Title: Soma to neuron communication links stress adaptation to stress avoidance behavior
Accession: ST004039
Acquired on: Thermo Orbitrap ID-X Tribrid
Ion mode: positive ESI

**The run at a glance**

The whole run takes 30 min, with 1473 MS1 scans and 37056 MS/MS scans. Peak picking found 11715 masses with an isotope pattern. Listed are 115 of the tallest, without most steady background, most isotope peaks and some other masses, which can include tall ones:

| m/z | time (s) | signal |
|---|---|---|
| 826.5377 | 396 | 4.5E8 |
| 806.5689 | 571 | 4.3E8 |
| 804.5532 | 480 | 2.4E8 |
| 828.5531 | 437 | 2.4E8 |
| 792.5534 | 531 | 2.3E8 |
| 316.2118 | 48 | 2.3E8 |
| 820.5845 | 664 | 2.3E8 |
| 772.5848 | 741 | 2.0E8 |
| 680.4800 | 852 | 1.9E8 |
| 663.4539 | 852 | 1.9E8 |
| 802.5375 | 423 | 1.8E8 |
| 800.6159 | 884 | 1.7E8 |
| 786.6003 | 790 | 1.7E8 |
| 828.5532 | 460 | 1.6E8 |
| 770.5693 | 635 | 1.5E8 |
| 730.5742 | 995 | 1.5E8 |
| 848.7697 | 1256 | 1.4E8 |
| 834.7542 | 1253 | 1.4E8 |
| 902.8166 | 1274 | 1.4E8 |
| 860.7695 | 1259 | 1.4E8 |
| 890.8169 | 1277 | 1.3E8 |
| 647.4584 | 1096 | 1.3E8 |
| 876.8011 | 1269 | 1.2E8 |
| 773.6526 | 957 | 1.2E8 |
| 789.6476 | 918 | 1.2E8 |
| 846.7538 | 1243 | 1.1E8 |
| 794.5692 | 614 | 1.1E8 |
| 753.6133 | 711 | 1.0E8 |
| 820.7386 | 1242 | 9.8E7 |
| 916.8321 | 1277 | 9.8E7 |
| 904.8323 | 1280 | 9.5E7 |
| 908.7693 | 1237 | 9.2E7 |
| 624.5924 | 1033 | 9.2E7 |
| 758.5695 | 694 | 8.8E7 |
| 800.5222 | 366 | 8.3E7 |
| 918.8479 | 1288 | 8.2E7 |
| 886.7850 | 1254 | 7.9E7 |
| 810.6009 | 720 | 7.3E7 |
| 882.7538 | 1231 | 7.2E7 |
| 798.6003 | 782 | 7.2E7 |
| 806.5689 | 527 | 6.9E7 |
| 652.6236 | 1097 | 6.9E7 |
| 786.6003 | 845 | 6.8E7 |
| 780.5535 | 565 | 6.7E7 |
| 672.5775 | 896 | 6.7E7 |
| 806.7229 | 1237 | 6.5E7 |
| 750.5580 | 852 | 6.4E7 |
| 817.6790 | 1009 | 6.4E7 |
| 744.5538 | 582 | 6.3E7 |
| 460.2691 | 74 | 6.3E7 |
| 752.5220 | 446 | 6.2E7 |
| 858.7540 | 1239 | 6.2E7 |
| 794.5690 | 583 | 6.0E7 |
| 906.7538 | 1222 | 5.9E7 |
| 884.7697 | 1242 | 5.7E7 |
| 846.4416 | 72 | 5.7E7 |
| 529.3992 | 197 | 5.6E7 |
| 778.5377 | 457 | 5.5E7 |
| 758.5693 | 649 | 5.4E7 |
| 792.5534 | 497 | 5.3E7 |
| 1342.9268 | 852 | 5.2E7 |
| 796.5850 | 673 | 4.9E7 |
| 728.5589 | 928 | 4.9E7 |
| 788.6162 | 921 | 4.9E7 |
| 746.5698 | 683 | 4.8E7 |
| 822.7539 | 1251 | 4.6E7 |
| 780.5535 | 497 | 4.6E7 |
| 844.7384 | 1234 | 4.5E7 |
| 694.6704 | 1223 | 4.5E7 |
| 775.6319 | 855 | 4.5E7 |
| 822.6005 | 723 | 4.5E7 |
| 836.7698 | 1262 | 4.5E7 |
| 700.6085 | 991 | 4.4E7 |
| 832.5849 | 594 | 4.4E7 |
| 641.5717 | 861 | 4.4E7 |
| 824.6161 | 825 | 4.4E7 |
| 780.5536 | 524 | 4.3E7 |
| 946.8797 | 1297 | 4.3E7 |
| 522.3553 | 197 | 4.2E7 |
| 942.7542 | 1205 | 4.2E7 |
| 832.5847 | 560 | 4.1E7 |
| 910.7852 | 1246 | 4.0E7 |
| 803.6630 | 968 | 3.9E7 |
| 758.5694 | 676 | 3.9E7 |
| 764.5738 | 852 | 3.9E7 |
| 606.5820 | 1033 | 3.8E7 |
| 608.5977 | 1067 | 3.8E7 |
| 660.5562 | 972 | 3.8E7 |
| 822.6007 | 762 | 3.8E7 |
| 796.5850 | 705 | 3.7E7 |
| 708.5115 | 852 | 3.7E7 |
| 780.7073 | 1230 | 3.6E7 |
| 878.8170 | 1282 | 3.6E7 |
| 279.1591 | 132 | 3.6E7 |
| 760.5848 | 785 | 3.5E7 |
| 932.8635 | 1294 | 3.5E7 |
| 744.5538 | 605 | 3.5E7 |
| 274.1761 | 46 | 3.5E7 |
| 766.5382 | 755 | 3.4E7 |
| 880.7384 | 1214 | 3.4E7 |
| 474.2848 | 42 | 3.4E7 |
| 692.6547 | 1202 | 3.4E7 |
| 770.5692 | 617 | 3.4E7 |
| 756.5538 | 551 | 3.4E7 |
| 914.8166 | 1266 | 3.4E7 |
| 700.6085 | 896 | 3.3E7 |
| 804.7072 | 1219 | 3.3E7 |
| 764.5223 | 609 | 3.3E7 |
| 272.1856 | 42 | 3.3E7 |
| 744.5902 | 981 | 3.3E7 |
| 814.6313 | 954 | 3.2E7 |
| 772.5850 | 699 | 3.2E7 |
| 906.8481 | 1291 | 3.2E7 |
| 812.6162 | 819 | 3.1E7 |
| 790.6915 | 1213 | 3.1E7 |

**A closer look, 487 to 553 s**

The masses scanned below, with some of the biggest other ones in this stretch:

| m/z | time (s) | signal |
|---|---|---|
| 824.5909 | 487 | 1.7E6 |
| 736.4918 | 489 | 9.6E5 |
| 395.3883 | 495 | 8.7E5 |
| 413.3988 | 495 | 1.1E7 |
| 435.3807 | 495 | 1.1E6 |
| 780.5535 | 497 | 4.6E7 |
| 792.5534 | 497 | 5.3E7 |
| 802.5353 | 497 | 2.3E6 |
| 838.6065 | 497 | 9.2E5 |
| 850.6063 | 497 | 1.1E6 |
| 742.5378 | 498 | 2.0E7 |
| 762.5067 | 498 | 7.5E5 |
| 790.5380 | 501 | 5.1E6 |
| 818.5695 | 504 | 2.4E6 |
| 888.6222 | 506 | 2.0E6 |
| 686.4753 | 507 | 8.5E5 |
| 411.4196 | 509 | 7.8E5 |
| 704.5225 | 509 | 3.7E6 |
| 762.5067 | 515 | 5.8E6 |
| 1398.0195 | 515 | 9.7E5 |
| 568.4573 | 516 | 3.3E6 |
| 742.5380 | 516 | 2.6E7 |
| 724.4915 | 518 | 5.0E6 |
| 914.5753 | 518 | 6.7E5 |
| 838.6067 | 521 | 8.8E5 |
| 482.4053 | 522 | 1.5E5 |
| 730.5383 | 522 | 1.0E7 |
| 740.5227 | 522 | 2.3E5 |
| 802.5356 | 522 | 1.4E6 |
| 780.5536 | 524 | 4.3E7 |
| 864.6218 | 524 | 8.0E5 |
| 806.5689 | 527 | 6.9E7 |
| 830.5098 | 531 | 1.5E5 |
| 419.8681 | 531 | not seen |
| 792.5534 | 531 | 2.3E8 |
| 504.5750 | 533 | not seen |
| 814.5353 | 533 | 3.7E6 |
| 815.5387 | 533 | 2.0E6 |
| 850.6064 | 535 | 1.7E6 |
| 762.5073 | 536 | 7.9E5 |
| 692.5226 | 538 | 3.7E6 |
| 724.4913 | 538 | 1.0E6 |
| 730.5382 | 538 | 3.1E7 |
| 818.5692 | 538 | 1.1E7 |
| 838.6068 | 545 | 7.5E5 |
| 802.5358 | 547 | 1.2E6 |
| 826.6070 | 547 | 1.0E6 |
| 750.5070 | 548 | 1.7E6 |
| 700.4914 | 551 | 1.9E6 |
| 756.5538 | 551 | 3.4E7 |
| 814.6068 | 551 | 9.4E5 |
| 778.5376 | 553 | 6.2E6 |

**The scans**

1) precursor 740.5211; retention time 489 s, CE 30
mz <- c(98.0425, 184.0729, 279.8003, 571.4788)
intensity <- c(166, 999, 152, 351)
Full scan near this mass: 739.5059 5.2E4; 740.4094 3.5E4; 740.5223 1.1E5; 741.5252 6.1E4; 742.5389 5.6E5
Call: C41H75NO8P+; most likely C41H74NO8P as [M+H]+. No structure assigned. Class: Glycerophospholipids. A better scan would help confirm this.
Peak assignments:
  184.0729: C5H15NO4P+

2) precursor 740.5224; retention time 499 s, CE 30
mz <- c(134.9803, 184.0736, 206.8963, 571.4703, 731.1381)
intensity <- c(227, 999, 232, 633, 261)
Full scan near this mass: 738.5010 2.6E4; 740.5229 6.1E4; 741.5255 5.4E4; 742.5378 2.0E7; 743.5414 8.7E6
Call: Composition C41H75NO8P+; not identified further. Class: Glycerophospholipids.
Peak assignments:
  184.0736: C5H15NO4P+
  571.4703: C37H63O4+

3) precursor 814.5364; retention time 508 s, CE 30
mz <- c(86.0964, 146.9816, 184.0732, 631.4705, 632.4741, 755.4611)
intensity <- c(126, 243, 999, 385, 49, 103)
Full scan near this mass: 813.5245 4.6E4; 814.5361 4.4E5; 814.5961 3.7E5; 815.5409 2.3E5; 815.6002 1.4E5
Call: Tentative composition C45H78NNaO8P+. Class: Glycerophospholipids.
Peak assignments:
  86.0964: C5H12N+
  146.9816: C2H5NaO4P+
  755.4611: C42H69NaO8P+

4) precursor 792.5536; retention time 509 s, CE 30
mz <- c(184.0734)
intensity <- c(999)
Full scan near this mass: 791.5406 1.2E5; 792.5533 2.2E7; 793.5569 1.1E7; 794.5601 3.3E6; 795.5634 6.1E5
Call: Tentative composition C45H79NO8P+.
Peak assignments:
  184.0734: C5H15NO4P+

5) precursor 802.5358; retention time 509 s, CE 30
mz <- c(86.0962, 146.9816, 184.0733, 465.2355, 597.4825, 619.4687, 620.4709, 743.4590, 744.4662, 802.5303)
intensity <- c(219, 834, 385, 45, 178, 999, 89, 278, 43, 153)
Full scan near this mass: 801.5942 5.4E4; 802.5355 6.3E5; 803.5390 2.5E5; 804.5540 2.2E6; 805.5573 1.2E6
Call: C44H78NNaO8P+; most likely C44H78NO8P as [M+Na]+. No structure assigned. Class: Glycerophospholipids.
Peak assignments:
  86.0962: C5H12N+
  146.9816: C2H5NaO4P+
  743.4590: C41H69NaO8P+
  802.5303: C44H78NNaO8P+ (precursor)

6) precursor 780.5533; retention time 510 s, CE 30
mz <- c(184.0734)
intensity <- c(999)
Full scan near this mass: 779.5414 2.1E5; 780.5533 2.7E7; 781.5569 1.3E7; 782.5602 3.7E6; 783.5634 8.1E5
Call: Elutes with scan 5, and the two masses fit one molecule, C44H78NO8P, as [M+Na]+ there and [M+H]+ here. The ion is then C44H79NO8P+.
Peak assignments:
  184.0734: C5H15NO4P+

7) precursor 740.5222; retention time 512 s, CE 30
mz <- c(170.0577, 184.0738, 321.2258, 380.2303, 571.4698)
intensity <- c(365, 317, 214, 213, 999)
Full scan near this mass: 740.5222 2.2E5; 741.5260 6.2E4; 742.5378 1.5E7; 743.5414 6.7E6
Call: Composition C41H75NO8P+; not identified further. Class: Glycerophospholipids.
Peak assignments:
  170.0577: C4H13NO4P+
  184.0738: C5H15NO4P+
  571.4698: C37H63O4+

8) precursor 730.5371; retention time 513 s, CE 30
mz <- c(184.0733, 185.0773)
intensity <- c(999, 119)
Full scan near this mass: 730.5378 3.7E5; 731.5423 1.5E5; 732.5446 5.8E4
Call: PC 32:2, C40H76NO8P, [M+H]+; phosphatidylcholine by its class-specific fragments. Sum composition; the individual chains are not resolved.
Peak assignments:
  184.0733: C5H15NO4P+

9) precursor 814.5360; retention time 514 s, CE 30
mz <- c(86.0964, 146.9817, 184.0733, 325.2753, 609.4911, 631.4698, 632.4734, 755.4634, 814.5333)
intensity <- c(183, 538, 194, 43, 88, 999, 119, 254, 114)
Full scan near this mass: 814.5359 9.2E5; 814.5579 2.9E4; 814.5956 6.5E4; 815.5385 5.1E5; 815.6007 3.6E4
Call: C45H78NNaO8P+; most likely C45H78NO8P as [M+Na]+. No structure assigned. Class: Glycerophospholipids.
Peak assignments:
  86.0964: C5H12N+
  146.9817: C2H5NaO4P+
  814.5333: C45H78NNaO8P+ (precursor)

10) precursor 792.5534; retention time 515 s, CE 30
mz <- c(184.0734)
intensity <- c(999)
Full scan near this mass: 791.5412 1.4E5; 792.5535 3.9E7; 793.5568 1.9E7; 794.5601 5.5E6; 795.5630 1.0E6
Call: Comes out with scan 9, and together they fit one molecule, C45H78NO8P, as [M+Na]+ there and [M+H]+ here. The ion is then C45H79NO8P+.
Peak assignments:
  184.0734: C5H15NO4P+

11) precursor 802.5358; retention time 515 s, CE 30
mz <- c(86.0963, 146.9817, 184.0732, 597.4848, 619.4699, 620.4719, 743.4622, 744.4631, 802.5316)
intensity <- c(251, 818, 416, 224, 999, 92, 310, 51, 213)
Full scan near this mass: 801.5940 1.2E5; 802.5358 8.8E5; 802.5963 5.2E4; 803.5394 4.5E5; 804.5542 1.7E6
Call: C44H78NNaO8P+; most likely C44H78NO8P as [M+Na]+. No structure assigned. Class: Glycerophospholipids.
Peak assignments:
  86.0963: C5H12N+
  146.9817: C2H5NaO4P+
  743.4622: C41H69NaO8P+
  802.5316: C44H78NNaO8P+ (precursor)

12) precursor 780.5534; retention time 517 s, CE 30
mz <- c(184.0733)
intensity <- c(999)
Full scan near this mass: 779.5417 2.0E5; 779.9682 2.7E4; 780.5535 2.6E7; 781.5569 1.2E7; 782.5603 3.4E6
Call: Elutes with scan 5, and together they fit one molecule, C44H78NO8P, as [M+Na]+ there and [M+H]+ here. So this ion is probably C44H79NO8P+.
Peak assignments:
  184.0733: C5H15NO4P+

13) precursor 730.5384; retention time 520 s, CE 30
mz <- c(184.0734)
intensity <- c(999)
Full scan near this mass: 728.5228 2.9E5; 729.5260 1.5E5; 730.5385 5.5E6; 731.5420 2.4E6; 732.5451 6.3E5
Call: Composition C40H77NO8P+; not identified further. Class: Glycerophospholipids.
Peak assignments:
  184.0734: C5H15NO4P+

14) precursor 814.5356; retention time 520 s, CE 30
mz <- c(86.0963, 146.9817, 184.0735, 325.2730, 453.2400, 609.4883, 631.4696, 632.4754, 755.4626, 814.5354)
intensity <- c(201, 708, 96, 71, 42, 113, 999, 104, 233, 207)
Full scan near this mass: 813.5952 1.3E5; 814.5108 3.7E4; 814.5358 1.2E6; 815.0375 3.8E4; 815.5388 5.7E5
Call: C45H78NNaO8P+; most likely C45H78NO8P as [M+Na]+. No structure assigned. Class: Glycerophospholipids.
Peak assignments:
  86.0963: C5H12N+
  146.9817: C2H5NaO4P+
  325.2730: C20H37O3+
  453.2400: C24H38O6P+
  609.4883: C40H65O4+
  755.4626: C42H69NaO8P+
  814.5354: C45H78NNaO8P+ (precursor)

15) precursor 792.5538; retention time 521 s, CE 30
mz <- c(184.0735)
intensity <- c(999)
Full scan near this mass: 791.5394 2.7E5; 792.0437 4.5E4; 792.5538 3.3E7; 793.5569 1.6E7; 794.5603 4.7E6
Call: Elutes with scan 9, and the two masses fit one molecule, C45H78NO8P, as [M+Na]+ there and [M+H]+ here. So this ion is probably C45H79NO8P+.
Peak assignments:
  184.0735: C5H15NO4P+

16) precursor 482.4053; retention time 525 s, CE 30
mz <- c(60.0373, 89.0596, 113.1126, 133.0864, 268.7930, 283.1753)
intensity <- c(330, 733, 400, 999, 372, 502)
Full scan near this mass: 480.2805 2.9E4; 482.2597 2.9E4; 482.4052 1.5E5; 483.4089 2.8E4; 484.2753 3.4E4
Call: C25H56NO7+; most likely C25H52O7 as [M+NH4]+. No structure assigned. Class: Organooxygen compounds.
Peak assignments:
  283.1753: C12H27O7+

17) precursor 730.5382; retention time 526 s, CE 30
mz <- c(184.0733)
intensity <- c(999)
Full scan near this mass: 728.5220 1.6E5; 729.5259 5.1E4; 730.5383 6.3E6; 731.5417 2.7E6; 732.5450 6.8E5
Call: Composition C40H77NO8P+; not identified further.
Peak assignments:
  184.0733: C5H15NO4P+

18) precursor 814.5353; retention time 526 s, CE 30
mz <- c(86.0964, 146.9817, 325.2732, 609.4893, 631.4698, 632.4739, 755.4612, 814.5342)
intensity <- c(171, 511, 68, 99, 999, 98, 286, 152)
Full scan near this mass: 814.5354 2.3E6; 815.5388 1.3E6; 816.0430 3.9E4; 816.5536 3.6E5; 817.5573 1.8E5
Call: C45H78NNaO8P+; most likely C45H78NO8P as [M+Na]+. No structure assigned. Class: Glycerophospholipids.
Peak assignments:
  86.0964: C5H12N+
  146.9817: C2H5NaO4P+
  325.2732: C20H37O3+
  755.4612: C42H69NaO8P+
  814.5342: C45H78NNaO8P+ (precursor)

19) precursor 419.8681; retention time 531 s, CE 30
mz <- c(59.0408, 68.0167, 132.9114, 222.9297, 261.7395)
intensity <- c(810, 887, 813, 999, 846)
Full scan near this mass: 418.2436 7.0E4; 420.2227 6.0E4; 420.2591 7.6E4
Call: Likely inorganic or metal-containing ion.

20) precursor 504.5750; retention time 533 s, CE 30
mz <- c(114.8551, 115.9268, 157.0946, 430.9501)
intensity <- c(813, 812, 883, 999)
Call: Likely inorganic or metal-containing ion.

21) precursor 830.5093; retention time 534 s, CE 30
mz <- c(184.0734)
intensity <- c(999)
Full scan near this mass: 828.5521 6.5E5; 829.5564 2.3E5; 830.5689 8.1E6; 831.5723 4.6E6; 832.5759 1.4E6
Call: Tentative composition C45H78KNO8P+.

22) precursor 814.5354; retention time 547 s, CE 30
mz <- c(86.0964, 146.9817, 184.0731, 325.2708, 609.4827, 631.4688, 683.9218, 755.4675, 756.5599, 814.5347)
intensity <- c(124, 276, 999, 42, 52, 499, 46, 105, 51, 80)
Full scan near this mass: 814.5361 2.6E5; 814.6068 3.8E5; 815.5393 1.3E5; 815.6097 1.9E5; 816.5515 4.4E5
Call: Tentative composition C45H78NNaO8P+. Class: Glycerophospholipids. The spectrum may be mixed.
Peak assignments:
  86.0964: C5H12N+
  146.9817: C2H5NaO4P+
  325.2708: C18H38NaO3+
  814.5347: C45H78NNaO8P+ (precursor)

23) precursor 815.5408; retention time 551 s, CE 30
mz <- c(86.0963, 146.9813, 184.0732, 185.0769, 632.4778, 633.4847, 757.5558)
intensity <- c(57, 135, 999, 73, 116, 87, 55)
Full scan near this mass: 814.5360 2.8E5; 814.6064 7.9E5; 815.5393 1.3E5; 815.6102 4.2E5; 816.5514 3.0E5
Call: Tentative composition C45H78NNaO8P+. What was isolated is the M+1 isotope of that ion. The spectrum may be mixed.

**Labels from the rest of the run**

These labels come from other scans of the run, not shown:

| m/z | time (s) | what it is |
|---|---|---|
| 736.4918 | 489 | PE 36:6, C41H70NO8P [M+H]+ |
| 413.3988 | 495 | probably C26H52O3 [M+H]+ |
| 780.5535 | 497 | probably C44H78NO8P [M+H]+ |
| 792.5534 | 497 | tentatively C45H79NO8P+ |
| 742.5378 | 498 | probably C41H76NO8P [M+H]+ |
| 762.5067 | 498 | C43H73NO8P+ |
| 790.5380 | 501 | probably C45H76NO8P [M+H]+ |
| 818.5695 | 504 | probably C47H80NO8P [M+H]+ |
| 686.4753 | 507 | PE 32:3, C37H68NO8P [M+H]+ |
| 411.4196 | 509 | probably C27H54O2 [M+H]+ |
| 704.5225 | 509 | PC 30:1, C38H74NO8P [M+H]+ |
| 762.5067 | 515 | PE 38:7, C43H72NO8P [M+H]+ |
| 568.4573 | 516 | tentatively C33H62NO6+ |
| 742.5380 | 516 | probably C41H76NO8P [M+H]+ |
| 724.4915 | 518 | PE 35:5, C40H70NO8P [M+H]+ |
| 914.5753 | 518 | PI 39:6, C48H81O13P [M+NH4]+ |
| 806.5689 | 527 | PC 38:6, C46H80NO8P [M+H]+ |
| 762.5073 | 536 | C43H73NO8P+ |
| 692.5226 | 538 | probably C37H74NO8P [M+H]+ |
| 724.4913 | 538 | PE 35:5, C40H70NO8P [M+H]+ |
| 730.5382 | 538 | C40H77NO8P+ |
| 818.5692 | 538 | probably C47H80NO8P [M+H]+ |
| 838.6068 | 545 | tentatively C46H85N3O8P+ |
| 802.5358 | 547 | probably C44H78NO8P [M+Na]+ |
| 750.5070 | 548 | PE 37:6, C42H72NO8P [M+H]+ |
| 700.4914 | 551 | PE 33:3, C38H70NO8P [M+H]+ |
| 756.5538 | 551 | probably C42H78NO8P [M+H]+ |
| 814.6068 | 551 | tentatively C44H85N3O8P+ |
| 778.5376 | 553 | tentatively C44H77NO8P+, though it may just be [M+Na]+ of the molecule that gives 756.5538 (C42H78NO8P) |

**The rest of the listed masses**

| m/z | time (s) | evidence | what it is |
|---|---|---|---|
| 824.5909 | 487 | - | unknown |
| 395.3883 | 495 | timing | probably [M+H-H2O]+ of the molecule that gives 413.3988 (C26H52O3) |
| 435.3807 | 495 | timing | probably [M+Na]+ of the molecule that gives 413.3988 (C26H52O3) |
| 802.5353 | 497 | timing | probably [M+Na]+ of the molecule that gives 780.5535 (C44H78NO8P) |
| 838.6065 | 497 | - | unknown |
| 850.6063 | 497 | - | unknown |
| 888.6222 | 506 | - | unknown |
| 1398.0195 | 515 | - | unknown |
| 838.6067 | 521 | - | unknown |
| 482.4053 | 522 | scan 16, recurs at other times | probably C25H52O7 [M+NH4]+ (perhaps background, or a peak's tail) |
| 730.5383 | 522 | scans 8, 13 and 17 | PC 32:2, C40H76NO8P [M+H]+ |
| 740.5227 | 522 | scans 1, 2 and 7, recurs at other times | probably C41H74NO8P [M+H]+ (perhaps background, or a peak's tail) |
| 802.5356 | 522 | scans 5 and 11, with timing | probably [M+Na]+ of the molecule that gives 780.5536 (C44H78NO8P) |
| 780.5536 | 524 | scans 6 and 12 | probably C44H78NO8P [M+H]+ |
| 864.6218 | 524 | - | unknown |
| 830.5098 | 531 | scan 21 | tentatively C45H78KNO8P+ |
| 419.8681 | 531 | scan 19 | probably an inorganic or metal-containing ion (not in the survey scan, so doubtful) |
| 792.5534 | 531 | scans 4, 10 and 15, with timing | probably [M+H]+ of the molecule that gives 814.5353 (C45H78NO8P) |
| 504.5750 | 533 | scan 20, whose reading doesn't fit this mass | unknown |
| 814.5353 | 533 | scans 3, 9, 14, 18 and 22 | probably C45H78NO8P [M+Na]+ |
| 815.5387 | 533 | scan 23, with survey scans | probably an isotope peak of 814.5353 |
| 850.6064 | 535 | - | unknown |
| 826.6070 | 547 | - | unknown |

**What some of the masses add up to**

- At 495 s, 3 masses probably come from one molecule, C26H52O3: 413.3988 [M+H]+, 435.3807 [M+Na]+ and 395.3883 [M+H-H2O]+.
- At 497 s, 2 masses probably come from one molecule, C44H78NO8P: 780.5535 [M+H]+ and 802.5353 [M+Na]+.
- At 524 s, 2 masses probably come from one molecule, C44H78NO8P: 780.5536 [M+H]+ and 802.5356 [M+Na]+.
- At 533 s, 2 masses probably come from one molecule, C45H78NO8P: 814.5353 [M+Na]+ and 792.5534 [M+H]+.